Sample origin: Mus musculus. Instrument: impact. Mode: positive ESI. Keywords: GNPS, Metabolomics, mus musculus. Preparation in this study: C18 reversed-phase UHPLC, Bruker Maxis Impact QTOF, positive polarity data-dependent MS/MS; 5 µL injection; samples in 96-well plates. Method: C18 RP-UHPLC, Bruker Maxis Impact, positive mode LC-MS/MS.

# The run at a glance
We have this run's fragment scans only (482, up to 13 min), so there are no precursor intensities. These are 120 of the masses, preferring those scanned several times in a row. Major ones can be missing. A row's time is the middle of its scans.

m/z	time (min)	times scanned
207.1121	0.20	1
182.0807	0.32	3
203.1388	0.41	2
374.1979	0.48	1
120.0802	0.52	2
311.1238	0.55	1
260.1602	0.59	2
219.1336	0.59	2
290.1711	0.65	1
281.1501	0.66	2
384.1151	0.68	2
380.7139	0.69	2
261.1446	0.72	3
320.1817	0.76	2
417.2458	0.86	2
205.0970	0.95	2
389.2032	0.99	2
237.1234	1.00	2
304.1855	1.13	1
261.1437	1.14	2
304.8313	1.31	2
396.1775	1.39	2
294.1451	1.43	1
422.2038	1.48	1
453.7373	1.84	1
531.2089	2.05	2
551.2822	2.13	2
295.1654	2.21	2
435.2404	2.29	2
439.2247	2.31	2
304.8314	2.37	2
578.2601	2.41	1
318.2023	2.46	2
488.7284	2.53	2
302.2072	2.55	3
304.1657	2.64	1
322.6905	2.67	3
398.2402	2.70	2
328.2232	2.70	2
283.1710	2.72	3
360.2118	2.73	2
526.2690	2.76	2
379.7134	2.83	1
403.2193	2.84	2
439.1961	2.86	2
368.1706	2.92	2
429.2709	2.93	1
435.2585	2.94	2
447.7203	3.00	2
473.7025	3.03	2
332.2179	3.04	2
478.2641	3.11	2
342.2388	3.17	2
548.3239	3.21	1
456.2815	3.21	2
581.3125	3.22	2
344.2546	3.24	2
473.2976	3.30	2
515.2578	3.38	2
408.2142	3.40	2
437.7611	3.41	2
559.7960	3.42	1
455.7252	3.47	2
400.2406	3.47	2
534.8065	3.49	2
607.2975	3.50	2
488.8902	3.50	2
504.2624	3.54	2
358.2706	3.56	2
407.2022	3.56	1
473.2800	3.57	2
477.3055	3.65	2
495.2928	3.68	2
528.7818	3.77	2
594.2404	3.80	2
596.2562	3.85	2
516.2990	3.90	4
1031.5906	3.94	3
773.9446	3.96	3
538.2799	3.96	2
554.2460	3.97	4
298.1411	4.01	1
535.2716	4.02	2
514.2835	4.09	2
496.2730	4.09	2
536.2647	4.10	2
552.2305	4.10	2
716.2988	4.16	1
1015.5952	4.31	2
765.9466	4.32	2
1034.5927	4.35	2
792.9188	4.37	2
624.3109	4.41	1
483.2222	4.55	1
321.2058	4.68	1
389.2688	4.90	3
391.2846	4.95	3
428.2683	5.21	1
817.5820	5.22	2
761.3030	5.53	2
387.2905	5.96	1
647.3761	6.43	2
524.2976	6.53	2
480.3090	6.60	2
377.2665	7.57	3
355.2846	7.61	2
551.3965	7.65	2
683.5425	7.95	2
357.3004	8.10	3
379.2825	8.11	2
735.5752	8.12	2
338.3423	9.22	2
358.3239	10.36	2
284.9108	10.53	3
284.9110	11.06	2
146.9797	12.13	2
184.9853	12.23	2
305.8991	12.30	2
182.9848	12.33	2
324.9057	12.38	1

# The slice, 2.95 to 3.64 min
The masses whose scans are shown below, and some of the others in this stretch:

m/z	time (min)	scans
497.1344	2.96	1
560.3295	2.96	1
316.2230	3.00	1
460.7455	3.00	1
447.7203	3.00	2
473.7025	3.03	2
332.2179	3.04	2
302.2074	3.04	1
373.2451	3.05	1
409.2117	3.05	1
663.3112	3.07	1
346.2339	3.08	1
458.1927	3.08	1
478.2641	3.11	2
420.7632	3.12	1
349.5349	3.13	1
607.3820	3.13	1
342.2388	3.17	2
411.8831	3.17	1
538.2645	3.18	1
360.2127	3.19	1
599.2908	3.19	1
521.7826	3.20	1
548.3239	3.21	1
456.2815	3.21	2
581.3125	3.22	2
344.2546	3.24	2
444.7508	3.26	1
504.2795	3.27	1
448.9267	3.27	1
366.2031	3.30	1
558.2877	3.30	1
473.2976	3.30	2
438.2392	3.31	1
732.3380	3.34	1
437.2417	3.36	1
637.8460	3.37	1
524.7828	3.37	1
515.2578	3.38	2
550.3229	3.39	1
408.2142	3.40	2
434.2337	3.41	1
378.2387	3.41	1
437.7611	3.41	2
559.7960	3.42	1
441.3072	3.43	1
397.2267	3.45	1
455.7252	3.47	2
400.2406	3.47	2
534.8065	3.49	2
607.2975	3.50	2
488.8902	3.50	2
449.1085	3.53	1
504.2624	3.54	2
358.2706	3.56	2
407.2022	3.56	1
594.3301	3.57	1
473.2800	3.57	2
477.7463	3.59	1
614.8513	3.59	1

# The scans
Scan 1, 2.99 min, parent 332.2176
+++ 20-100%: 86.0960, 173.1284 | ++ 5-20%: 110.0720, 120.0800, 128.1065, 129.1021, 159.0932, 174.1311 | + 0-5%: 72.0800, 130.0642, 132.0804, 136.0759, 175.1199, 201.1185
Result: Likely formula C15H29N3O5 ([M+H]+, ion C15H30N3O5+). Likely class: Carboxylic acids and derivatives.
Candidates for C15H29N3O5 [M+H]+, with the chance of each: Ser-Ile-Ile, CCC(C)C(NC(=O)C(NC(=O)C(N)CO)C(C)CC)C(=O)O: 0.16; Ser-Ile-Leu, CCC(C)C(NC(=O)C(N)CO)C(=O)NC(CC(C)C)C(=O)O: 0.10; Ser-Leu-Leu, CC(C)CC(NC(=O)C(CC(C)C)NC(=O)C(N)CO)C(=O)O: 0.04; Ser-Leu-Ile, CCC(C)C(NC(=O)C(CC(C)C)NC(=O)C(N)CO)C(=O)O: 0.04; not listed: 0.66
Peak assignments: 86.0960 = C5H12N+; 128.1065 = C7H14NO+; 130.0642 = C9H8N+; 136.0759 = C8H10NO+; 173.1284 = C8H17N2O2+ (C7H13NO3 lost)

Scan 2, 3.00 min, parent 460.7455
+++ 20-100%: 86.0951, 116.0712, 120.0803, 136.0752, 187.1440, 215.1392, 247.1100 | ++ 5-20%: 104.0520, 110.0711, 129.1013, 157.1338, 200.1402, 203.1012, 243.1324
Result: Fragments with one fitting formula: 136.0752 C8H10NO+. Possible markers: 136.0752 (tyrosine immonium).

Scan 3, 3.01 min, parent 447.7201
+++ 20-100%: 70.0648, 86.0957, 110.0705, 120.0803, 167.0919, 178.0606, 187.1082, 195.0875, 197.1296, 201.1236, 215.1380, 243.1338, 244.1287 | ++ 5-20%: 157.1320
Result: Fragments with one fitting formula: 110.0705 C5H8N3+, 86.0957 C5H12N+, 70.0648 C4H8N+. Possible markers: 110.0705 (histidine immonium), 86.0957 (leucine or isoleucine immonium), 70.0648 (proline immonium).

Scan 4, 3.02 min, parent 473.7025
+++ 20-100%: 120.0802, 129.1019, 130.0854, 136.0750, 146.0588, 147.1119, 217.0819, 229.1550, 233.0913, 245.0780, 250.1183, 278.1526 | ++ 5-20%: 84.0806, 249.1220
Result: Fragments with one fitting formula: 147.1119 C6H15N2O2+, 84.0806 C5H10N+. Possible markers: 84.0806 (lysine or pipecolate immonium).

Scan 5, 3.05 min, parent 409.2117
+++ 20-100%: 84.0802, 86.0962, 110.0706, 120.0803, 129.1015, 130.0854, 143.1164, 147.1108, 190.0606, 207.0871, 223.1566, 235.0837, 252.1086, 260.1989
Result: Fragments with one fitting formula: 110.0706 C5H8N3+, 86.0962 C5H12N+, 84.0802 C5H10N+. Possible markers: 110.0706 (histidine immonium), 84.0802 (lysine or pipecolate immonium).

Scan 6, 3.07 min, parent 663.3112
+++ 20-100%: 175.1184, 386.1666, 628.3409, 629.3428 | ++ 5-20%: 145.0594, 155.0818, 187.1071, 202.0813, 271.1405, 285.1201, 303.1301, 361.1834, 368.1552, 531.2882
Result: No confident match or formula.

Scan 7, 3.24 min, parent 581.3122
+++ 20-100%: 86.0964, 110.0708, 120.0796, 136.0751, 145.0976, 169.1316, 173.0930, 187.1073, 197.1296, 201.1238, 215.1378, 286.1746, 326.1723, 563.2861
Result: Fragments with one fitting formula: 136.0751 C8H10NO+, 110.0708 C5H8N3+, 86.0964 C5H12N+. Possible markers: 136.0751 (tyrosine immonium), 110.0708 (histidine immonium), 86.0964 (leucine or isoleucine immonium).

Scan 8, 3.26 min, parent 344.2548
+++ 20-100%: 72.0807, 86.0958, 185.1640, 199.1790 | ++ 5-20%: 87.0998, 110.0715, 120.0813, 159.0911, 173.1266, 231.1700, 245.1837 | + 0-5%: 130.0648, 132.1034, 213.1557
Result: Likely formula C17H33N3O4 ([M+H]+, ion C17H34N3O4+).
Candidates for C17H33N3O4 [M+H]+, with the chance of each: Val-Ile-Ile, CCC(C)C(NC(=O)C(NC(=O)C(N)C(C)C)C(C)CC)C(=O)O: 0.06; Val-Ile-Leu, CCC(C)C(NC(=O)C(N)C(C)C)C(=O)NC(CC(C)C)C(=O)O: 0.04; Val-Leu-Ile, CCC(C)C(NC(=O)C(CC(C)C)NC(=O)C(N)C(C)C)C(=O)O: 0.03; not listed: 0.87
Peak assignments: 72.0807 = C4H10N+; 86.0958 = C5H12N+; 110.0715 = C5H8N3+; 159.0911 = C10H11N2+; 185.1640 = C10H21N2O+ (C7H13NO3 lost); 199.1790 = C11H23N2O+ (C6H11NO3 lost); 231.1700 = C11H23N2O3+ (C6H11NO lost)

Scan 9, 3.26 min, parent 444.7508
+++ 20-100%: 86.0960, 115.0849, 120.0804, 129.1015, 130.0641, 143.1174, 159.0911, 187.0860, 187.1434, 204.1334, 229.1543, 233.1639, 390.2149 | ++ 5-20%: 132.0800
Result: Fragments with one fitting formula: 159.0911 C10H11N2+, 143.1174 C7H15N2O+, 132.0800 C9H10N+, 130.0641 C9H8N+, 86.0960 C5H12N+. Possible markers: 159.0911 (tryptophan immonium), 130.0641 (indole methylene), 86.0960 (leucine or isoleucine immonium).

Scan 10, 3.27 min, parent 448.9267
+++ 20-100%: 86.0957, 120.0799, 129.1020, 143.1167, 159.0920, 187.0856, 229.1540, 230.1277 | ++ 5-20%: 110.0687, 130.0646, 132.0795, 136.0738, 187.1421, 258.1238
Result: Fragments with one fitting formula: 130.0646 C9H8N+, 86.0957 C5H12N+. Possible markers: 130.0646 (indole methylene), 86.0957 (leucine or isoleucine immonium).

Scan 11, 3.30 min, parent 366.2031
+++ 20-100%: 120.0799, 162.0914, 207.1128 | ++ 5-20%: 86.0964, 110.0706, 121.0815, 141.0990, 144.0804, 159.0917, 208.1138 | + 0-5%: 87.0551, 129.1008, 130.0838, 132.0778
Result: Likely formula C18H27N3O5 ([M+H]+, ion C18H28N3O5+). Likely class: Polypeptides.
Candidates for C18H27N3O5 [M+H]+, with the chance of each: Ser-Phe-Leu, CC(C)CC(NC(=O)C(Cc1ccccc1)NC(=O)C(N)CO)C(=O)O: 0.23; Ser-Phe-Ile, CCC(C)C(NC(=O)C(Cc1ccccc1)NC(=O)C(N)CO)C(=O)O: 0.15; not listed: 0.62
Peak assignments: 86.0964 = C5H12N+; 87.0551 = C3H7N2O+; 110.0706 = C5H8N3+; 144.0804 = C10H10N+; 159.0917 = C10H11N2+; 162.0914 = C10H12NO+; 207.1128 = C11H15N2O2+ (C7H13NO3 lost)

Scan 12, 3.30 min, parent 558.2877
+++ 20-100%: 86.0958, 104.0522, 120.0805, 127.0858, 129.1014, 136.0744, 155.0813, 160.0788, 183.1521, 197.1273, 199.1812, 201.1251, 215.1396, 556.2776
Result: Tentative composition C26H41N5NaO7+. This spectrum alone may not be enough to confirm it.
Peak assignments: 86.0958 = C5H12N+; 127.0858 = C6H11N2O+; 136.0744 = C8H10NO+; 155.0813 = C7H11N2O2+; 197.1273 = C10H17N2O2+; 215.1396 = C13H20NaO+

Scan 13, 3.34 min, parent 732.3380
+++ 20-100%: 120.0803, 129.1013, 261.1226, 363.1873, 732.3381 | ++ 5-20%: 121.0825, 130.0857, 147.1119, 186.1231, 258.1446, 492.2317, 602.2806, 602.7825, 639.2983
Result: Fragments with one fitting formula: 147.1119 C6H15N2O2+, 130.0857 C6H12NO2+.

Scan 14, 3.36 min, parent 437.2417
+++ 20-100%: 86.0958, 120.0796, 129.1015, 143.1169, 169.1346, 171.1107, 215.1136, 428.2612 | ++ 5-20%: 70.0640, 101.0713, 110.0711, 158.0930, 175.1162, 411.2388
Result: Tentative composition C21H33N4O6+. A better scan would help confirm this.
Peak assignments: 70.0640 = C4H8N+; 86.0958 = C5H12N+; 101.0713 = C4H9N2O+; 110.0711 = C5H8N3+; 143.1169 = C7H15N2O+; 215.1136 = C8H15N4O3+

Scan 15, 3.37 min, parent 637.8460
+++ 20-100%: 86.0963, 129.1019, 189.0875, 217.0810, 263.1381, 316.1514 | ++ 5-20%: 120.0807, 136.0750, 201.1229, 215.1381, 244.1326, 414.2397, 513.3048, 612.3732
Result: Fragments with one fitting formula: 86.0963 C5H12N+. Possible markers: 86.0963 (leucine or isoleucine immonium).

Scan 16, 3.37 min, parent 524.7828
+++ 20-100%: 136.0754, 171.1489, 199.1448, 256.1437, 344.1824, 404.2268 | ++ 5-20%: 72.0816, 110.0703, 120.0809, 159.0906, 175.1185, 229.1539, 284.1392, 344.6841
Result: Fragments with one fitting formula: 171.1489 C9H19N2O+, 159.0906 C10H11N2+, 136.0754 C8H10NO+, 110.0703 C5H8N3+. Possible markers: 159.0906 (tryptophan immonium), 136.0754 (tyrosine immonium).

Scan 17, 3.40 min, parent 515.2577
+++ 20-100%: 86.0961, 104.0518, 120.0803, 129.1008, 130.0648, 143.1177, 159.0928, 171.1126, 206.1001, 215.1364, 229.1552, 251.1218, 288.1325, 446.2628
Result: Fragments with one fitting formula: 143.1177 C7H15N2O+, 130.0648 C9H8N+, 86.0961 C5H12N+. Possible markers: 130.0648 (indole methylene), 86.0961 (leucine or isoleucine immonium).

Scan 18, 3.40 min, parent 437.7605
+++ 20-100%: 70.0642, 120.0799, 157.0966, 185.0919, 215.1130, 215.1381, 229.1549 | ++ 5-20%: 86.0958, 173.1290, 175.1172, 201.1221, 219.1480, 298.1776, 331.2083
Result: Fragments with one fitting formula: 157.0966 C7H13N2O2+, 86.0958 C5H12N+, 70.0642 C4H8N+. Possible markers: 86.0958 (leucine or isoleucine immonium), 70.0642 (proline immonium).

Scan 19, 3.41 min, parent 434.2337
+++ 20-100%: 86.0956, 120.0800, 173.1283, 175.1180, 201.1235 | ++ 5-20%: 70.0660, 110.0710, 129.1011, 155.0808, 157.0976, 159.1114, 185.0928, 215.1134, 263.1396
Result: Fragments with one fitting formula: 155.0808 C7H11N2O2+, 110.0710 C5H8N3+, 86.0956 C5H12N+. Possible markers: 110.0710 (histidine immonium), 86.0956 (leucine or isoleucine immonium).

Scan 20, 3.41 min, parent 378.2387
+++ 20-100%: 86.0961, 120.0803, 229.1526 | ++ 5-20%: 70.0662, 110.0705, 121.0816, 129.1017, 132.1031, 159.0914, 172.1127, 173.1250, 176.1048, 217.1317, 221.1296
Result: Tentatively Phe-Leu-Val, CC(C)CC(NC(=O)C(N)Cc1ccccc1)C(=O)NC(C(=O)O)C(C)C or a related isomer (C20H31N3O4, [M+H]+).
Peak assignments: 86.0961 = C5H12N+; 110.0705 = C5H8N3+; 159.0914 = C10H11N2+

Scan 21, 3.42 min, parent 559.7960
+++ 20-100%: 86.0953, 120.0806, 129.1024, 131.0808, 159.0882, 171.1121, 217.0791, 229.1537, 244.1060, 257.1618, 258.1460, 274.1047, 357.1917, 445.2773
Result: Fragments with one fitting formula: 171.1121 C8H15N2O2+, 131.0808 C5H11N2O2+.

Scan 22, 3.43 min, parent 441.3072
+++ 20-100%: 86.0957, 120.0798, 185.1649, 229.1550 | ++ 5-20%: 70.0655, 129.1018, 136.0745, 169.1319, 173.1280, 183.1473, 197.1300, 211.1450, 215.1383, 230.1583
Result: Likely formula C22H40N4O5 ([M+H]+, ion C22H41N4O5+).

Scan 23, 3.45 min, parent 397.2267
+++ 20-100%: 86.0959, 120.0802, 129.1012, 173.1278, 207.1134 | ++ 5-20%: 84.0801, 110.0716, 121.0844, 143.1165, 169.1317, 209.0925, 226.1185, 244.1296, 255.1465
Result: Fragments with one fitting formula: 173.1278 C8H17N2O2+, 86.0959 C5H12N+, 84.0801 C5H10N+. Possible markers: 86.0959 (leucine or isoleucine immonium).

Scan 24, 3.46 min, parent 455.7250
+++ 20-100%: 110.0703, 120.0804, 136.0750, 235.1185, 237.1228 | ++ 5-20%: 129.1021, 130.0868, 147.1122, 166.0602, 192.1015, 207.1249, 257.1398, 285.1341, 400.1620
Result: Fragments with one fitting formula: 147.1122 C6H15N2O2+, 110.0703 C5H8N3+. Possible markers: 110.0703 (histidine immonium).

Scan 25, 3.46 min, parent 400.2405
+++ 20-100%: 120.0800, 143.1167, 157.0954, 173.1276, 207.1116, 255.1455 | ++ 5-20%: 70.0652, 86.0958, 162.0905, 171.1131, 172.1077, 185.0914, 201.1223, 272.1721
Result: Fragments with one fitting formula: 86.0958 C5H12N+, 70.0652 C4H8N+. Possible markers: 86.0958 (leucine or isoleucine immonium).

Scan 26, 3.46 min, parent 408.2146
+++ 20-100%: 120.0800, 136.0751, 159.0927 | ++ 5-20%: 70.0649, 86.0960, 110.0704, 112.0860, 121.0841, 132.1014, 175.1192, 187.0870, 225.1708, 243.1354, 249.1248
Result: Likely formula C20H29N3O6 ([M+H]+, ion C20H30N3O6+).
Peak assignments: 70.0649 = C4H8N+; 86.0960 = C5H12N+; 110.0704 = C5H8N3+; 112.0860 = C5H10N3+; 132.1014 = C6H14NO2+; 136.0751 = C8H10NO+; 243.1354 = C14H17N3O+•

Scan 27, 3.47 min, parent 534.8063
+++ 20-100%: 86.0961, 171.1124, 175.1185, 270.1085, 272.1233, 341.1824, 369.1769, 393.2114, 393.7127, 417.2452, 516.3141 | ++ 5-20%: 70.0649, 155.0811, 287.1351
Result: Fragments with one fitting formula: 171.1124 C8H15N2O2+, 155.0811 C7H11N2O2+, 86.0961 C5H12N+, 70.0649 C4H8N+. Possible markers: 86.0961 (leucine or isoleucine immonium), 70.0649 (proline immonium).

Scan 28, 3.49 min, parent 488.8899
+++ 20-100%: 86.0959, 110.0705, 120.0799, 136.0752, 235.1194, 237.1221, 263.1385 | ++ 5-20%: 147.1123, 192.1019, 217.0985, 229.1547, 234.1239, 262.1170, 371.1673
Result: Fragments with one fitting formula: 147.1123 C6H15N2O2+, 136.0752 C8H10NO+, 110.0705 C5H8N3+, 86.0959 C5H12N+. Possible markers: 136.0752 (tyrosine immonium), 110.0705 (histidine immonium), 86.0959 (leucine or isoleucine immonium).

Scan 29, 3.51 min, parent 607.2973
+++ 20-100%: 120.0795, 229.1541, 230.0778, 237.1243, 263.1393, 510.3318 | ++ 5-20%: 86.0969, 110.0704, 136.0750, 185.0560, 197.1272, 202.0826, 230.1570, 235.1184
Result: Fragments with one fitting formula: 136.0750 C8H10NO+, 110.0704 C5H8N3+. Possible markers: 136.0750 (tyrosine immonium), 110.0704 (histidine immonium).

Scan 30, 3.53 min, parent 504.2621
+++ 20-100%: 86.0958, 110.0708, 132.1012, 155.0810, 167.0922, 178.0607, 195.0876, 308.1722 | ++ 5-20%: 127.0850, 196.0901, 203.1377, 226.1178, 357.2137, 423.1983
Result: Fragments with one fitting formula: 167.0922 C7H11N4O+, 155.0810 C7H11N2O2+, 110.0708 C5H8N3+, 86.0958 C5H12N+. Possible markers: 110.0708 (histidine immonium), 86.0958 (leucine or isoleucine immonium).

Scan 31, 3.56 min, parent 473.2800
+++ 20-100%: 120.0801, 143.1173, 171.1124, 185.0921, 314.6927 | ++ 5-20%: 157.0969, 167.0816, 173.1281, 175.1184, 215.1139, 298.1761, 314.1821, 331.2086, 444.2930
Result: Likely formula C22H40N4O5S ([M+H]+, ion C22H41N4O5S+). A better scan would help confirm this.
Peak assignments: 143.1173 = C7H15N2O+; 157.0969 = C7H13N2O2+; 167.0816 = C8H11N2O2+; 171.1124 = C8H15N2O2+; 173.1281 = C8H17N2O2+; 175.1184 = C6H15N4O2+; 185.0921 = C8H13N2O3+; 215.1139 = C8H15N4O3+; 314.1821 = C15H26N2O5+•

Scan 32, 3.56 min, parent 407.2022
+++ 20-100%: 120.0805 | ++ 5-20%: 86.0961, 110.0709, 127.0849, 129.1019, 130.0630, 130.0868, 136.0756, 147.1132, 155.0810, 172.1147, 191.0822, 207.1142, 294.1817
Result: Fragments with one fitting formula: 155.0810 C7H11N2O2+, 136.0756 C8H10NO+, 110.0709 C5H8N3+, 86.0961 C5H12N+.

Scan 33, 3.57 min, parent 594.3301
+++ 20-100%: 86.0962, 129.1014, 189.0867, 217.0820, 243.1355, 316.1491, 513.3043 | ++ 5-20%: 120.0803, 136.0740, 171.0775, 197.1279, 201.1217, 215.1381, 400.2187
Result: Fragments with one fitting formula: 86.0962 C5H12N+. Possible markers: 86.0962 (leucine or isoleucine immonium).

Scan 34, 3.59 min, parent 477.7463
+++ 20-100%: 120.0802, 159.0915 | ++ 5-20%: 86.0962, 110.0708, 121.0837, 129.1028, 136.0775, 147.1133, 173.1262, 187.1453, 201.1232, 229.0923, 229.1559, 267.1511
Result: Fragments with one fitting formula: 159.0915 C10H11N2+, 110.0708 C5H8N3+, 86.0962 C5H12N+. Possible markers: 159.0915 (tryptophan immonium).

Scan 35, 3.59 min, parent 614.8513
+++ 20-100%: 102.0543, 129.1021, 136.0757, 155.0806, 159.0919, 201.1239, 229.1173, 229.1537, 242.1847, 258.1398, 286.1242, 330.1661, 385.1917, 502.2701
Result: Fragments with one fitting formula: 136.0757 C8H10NO+, 102.0543 C4H8NO2+. Possible markers: 136.0757 (tyrosine immonium).

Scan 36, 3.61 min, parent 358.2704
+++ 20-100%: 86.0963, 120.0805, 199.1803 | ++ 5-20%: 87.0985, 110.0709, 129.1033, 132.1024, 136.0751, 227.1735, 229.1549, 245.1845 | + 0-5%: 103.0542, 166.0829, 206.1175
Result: Likely formula C18H35N3O4 ([M+H]+, ion C18H36N3O4+).
Candidates for C18H35N3O4 [M+H]+, with the chance of each: Leu-leu-leu, CC(C)CC(N)C(=O)NC(CC(C)C)C(=O)NC(CC(C)C)C(=O)O: 0.13; Leu-Leu-Ile, CCC(C)C(NC(=O)C(CC(C)C)NC(=O)C(N)CC(C)C)C(=O)O: 0.04; Ile-Ile-Ile, CCC(C)C(N)C(=O)NC(C(=O)NC(C(=O)O)C(C)CC)C(C)CC: 0.03; not listed: 0.80
Peak assignments: 86.0963 = C5H12N+; 103.0542 = C8H7+; 110.0709 = C5H8N3+; 136.0751 = C8H10NO+; 199.1803 = C11H23N2O+ (C7H13NO3 lost); 227.1735 = C12H23N2O2+ (C6H13NO2 lost); 229.1549 = C11H21N2O3+ (C7H15NO lost); 245.1845 = C12H25N2O3+ (C6H11NO lost)

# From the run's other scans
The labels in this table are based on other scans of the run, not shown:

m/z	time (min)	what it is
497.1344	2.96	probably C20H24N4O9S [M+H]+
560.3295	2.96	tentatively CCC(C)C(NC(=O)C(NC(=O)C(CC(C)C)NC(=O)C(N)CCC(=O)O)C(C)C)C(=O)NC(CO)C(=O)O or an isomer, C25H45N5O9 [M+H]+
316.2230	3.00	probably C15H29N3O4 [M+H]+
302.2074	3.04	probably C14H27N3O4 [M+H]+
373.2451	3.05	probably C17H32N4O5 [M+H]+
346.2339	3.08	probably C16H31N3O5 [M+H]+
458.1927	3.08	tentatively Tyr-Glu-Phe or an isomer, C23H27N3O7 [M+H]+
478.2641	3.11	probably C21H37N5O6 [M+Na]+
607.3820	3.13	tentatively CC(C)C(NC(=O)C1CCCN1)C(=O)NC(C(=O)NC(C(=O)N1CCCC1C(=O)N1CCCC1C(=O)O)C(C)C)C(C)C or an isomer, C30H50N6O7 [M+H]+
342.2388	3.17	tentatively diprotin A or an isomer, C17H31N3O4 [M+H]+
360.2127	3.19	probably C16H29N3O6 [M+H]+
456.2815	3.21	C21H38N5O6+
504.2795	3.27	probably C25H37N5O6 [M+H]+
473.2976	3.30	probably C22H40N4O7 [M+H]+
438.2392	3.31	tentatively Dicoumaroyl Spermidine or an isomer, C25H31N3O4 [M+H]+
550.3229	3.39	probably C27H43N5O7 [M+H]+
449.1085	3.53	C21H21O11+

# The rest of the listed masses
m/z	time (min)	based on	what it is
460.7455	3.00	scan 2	unassigned
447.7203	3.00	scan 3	unassigned
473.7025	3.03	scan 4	unassigned
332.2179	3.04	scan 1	probably C15H29N3O5 [M+H]+
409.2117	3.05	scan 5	unassigned
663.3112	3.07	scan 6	unassigned
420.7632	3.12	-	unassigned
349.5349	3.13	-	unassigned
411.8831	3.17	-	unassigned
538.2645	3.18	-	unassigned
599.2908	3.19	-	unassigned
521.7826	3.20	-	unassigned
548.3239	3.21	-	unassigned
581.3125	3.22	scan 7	unassigned
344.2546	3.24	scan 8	probably C17H33N3O4 [M+H]+
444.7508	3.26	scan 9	unassigned
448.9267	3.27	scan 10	unassigned
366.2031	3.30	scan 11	probably C18H27N3O5 [M+H]+
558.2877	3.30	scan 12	tentatively C26H41N5NaO7+
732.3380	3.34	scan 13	unassigned
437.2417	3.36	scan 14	tentatively C21H33N4O6+
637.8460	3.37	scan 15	unassigned
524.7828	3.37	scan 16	unassigned
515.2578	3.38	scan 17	unassigned
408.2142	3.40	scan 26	probably C20H29N3O6 [M+H]+
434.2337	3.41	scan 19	unassigned
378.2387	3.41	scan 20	tentatively Phe-Leu-Val or an isomer, C20H31N3O4 [M+H]+
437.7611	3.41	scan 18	unassigned
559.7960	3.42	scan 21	unassigned
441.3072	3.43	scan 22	probably C22H40N4O5 [M+H]+
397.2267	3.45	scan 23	unassigned
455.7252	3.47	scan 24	unassigned
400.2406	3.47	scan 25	unassigned
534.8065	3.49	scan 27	unassigned
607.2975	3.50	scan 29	unassigned
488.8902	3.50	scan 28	unassigned
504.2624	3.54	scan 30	unassigned
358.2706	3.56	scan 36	probably C18H35N3O4 [M+H]+
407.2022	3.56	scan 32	unassigned
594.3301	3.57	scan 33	unassigned
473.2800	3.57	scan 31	probably C22H40N4O5S [M+H]+
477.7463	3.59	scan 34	unassigned
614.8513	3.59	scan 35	unassigned